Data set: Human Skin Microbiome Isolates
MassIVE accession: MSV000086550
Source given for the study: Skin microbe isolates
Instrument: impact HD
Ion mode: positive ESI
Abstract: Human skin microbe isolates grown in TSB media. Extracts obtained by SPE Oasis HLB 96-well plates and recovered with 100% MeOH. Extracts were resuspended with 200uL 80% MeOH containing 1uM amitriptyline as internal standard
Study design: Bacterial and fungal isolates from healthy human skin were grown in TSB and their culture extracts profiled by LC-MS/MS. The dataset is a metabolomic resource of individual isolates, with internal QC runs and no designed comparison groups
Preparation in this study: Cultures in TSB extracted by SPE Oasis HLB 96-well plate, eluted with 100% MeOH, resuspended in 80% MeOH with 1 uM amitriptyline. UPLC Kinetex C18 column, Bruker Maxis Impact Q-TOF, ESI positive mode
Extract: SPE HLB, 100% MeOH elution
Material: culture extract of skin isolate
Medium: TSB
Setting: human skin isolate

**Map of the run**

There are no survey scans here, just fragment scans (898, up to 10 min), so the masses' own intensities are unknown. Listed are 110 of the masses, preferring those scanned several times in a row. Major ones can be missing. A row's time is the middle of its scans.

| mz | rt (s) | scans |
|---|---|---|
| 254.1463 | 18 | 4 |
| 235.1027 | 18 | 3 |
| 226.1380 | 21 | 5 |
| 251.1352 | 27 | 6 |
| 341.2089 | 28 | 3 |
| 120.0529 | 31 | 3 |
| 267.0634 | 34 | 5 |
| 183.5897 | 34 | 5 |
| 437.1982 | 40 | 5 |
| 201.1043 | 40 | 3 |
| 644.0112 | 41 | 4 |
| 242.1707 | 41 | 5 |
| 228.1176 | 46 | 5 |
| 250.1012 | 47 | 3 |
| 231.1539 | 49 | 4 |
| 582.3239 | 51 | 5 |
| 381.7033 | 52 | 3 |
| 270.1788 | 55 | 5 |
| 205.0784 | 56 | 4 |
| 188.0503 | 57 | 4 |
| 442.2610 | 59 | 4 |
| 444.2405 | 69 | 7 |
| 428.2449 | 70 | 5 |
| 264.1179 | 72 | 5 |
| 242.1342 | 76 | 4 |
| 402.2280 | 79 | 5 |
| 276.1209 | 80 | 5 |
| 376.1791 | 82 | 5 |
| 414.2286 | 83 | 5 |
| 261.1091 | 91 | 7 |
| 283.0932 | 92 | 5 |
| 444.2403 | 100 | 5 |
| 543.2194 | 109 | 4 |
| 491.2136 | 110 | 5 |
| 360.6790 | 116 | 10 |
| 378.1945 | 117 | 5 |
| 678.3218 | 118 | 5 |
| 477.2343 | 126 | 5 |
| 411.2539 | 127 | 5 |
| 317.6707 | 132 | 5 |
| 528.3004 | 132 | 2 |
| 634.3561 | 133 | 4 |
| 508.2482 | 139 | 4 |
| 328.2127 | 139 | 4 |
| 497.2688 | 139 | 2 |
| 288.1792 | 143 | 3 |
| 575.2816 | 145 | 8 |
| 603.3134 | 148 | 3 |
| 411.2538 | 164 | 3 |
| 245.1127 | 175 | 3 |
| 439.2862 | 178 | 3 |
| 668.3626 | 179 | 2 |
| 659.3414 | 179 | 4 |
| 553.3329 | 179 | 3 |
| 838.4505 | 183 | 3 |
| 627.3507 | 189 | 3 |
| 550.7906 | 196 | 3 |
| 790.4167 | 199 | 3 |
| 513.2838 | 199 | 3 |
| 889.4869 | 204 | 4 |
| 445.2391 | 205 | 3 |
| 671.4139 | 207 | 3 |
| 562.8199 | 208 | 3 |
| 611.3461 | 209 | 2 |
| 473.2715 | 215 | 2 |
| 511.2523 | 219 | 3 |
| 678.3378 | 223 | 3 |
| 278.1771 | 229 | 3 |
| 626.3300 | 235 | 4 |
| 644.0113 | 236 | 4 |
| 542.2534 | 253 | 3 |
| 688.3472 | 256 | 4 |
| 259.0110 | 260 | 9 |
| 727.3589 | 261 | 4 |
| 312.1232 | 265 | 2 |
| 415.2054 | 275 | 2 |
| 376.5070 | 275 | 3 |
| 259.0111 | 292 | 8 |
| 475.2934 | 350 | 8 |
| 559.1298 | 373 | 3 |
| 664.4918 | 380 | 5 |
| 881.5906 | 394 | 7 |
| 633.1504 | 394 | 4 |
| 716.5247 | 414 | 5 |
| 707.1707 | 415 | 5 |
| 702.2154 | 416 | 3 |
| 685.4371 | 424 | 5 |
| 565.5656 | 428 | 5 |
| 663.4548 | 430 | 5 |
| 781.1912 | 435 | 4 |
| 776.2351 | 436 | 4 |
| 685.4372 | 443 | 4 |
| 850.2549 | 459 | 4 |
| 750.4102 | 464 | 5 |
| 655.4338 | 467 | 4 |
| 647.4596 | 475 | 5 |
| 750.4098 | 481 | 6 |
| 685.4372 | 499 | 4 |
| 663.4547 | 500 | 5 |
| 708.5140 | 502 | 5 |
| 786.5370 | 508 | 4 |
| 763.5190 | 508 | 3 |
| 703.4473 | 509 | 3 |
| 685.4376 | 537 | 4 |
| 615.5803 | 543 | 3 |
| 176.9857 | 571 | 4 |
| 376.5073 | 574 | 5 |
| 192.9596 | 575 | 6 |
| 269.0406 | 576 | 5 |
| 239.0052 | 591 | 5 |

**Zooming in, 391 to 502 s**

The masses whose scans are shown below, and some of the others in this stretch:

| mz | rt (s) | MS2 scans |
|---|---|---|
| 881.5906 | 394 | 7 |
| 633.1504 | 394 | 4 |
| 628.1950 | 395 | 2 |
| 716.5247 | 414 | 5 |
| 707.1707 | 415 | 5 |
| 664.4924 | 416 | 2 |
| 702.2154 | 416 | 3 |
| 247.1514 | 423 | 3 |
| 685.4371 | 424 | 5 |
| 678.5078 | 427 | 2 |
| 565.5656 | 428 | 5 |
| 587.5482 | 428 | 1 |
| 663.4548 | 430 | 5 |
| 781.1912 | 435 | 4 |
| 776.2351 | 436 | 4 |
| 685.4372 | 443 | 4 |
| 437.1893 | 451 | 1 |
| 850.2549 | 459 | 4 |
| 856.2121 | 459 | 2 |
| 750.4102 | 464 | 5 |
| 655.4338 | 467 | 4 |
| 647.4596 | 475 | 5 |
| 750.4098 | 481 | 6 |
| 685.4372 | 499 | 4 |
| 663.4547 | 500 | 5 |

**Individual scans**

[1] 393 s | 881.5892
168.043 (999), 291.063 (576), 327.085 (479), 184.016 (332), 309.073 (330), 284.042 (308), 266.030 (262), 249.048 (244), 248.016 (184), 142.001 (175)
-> Formula: undetermined. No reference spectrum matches.

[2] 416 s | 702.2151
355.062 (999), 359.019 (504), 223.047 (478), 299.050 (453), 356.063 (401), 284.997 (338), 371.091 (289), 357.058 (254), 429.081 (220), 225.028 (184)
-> Candidate ion formulas, none certain: C32H36N3O15+ 0.30. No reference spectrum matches.

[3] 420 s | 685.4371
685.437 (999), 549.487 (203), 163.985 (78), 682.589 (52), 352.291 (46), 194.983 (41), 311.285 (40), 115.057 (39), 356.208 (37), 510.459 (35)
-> Composition C42H63NaO4P+; not identified further. Another ion of the same compound would help confirm this.

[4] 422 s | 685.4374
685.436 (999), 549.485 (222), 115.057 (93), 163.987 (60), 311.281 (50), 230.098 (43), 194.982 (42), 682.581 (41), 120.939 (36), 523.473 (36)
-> Composition C42H63NaO4P+; not identified further. Another ion of the same compound would help confirm this.

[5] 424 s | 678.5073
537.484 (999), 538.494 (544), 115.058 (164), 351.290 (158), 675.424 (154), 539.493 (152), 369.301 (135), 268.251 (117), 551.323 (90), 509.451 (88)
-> Composition C36H73NO8P+; not identified further. This scan alone may not settle the call.

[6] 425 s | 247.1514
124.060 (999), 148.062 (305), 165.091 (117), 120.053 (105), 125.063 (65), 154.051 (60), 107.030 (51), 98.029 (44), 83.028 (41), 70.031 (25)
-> Formula: undetermined. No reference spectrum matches.

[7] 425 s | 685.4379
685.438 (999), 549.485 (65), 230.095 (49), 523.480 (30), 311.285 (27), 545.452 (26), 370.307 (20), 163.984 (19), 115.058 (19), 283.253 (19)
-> Ion formula probably C37H67O7P2+. This scan alone may not settle the call.

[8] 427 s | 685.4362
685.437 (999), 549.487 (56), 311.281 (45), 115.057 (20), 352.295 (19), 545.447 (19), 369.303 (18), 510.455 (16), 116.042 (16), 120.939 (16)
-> Ion formula probably C37H67O7P2+. This scan alone may not settle the call.

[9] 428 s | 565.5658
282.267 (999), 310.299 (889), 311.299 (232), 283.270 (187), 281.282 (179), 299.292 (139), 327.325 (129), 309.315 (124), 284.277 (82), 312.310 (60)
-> Candidate ion formulas, none certain: C36H73N2O2+ 0.11. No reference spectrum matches.

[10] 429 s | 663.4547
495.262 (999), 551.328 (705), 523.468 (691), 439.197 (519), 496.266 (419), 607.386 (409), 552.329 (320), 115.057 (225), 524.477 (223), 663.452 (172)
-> Composition C42H64O4P+; not identified further. This scan alone may not settle the call. Some main peaks are unassigned, so the spectrum may be mixed.

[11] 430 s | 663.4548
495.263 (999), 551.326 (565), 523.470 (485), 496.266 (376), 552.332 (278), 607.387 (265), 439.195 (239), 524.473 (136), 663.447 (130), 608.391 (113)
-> [M+H]+ of C42H63O4P; best candidate, uncertain: Tris(2,4-di-tert-butylphenyl)phosphate, CC(C)(C)c1ccc(OP(=O)(Oc2ccc(C(C)(C)C)cc2C(C)(C)C)Oc2ccc(C(C)(C)C)cc2C(C)(C)C)c(C(C)(C)C)c1.

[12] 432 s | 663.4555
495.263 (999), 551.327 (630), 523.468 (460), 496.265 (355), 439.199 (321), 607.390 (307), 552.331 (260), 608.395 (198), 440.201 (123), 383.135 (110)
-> Composition C42H64O4P+; not identified further. This scan alone may not settle the call.

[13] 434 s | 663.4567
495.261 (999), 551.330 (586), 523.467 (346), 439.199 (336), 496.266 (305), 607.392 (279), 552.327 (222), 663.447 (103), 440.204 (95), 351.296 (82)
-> Composition C42H64O4P+; not identified further. This scan alone may not settle the call.

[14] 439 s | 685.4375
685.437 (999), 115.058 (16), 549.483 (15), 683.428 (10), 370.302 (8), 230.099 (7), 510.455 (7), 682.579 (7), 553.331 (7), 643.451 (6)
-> Ion formula probably C37H67O7P2+. This scan alone may not settle the call.

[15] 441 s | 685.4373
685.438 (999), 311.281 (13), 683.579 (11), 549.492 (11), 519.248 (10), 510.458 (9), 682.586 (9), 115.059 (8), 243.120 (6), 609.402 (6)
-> Ion formula probably C37H67O7P2+. This scan alone may not settle the call.

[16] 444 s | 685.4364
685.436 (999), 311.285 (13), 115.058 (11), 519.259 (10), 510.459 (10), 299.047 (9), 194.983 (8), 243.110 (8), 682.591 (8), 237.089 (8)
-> Composition C42H63NaO4P+; not identified further. Another ion of the same compound would help confirm this.

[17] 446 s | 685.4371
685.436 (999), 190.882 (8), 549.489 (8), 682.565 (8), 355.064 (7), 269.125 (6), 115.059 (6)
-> Composition C42H63NaO4P+; not identified further. Another ion of the same compound would help confirm this.

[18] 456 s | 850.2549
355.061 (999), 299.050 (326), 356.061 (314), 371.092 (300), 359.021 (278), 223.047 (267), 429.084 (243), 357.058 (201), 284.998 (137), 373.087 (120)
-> Ion formula probably C42H44NO18+. Another ion of the same compound would help confirm this.
Peak assignments:
- 429.084 = C24H15NO7+•
- 371.092 = C23H15O5+
- 356.061 = C14H14NO10+

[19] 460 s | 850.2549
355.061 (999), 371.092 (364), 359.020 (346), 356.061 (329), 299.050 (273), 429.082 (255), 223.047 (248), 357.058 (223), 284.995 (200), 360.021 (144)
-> Ion formula probably C42H44NO18+. Another ion of the same compound would help confirm this.
Peak assignments:
- 429.082 = C21H17O10+
- 371.092 = C23H15O5+
- 356.061 = C14H14NO10+
- 284.995 = C6H7NO12+•
- 223.047 = C10H9NO5+•

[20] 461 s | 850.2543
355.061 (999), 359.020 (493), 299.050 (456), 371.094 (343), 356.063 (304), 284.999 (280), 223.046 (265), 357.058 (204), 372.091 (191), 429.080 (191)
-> Ion formula probably C42H44NO18+. Another ion of the same compound would help confirm this.

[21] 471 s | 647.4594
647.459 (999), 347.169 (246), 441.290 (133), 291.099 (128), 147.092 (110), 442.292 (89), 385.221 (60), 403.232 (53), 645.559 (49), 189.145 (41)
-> Ion formula probably C42H64O3P+. This spectrum alone may not be enough to confirm it.

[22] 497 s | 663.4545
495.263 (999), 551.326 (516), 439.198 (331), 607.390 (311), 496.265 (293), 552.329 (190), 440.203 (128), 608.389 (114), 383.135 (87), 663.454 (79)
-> Composition C42H64O4P+; not identified further. This scan alone may not settle the call.

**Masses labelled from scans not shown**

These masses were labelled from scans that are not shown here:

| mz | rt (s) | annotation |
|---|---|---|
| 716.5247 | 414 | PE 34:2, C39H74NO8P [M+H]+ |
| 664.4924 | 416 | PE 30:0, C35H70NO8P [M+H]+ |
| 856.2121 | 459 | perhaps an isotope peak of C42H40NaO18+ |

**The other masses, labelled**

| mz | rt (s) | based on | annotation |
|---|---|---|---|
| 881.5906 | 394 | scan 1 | no label |
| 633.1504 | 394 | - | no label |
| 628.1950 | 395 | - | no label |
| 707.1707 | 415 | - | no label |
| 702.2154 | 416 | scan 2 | no label |
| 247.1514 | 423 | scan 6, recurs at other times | no label (perhaps background, or a peak's tail) |
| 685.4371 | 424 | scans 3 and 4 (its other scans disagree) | probably C42H63NaO4P+ |
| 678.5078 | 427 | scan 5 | probably C36H73NO8P+ |
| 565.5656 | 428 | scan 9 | no label |
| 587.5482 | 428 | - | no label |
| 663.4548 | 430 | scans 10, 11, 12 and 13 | tentatively Tris(2,4-di-tert-butylphenyl)phosphate, C42H63O4P [M+H]+, usually a lab contaminant |
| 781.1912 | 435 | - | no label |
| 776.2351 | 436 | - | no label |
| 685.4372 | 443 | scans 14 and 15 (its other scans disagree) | tentatively C37H67O7P2+ |
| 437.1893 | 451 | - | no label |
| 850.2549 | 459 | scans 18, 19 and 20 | tentatively C42H44NO18+ |
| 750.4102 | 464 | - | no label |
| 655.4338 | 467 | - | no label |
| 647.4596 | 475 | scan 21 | tentatively C42H64O3P+ |
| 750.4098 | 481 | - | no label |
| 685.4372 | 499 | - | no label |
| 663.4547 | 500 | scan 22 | probably C42H64O4P+ |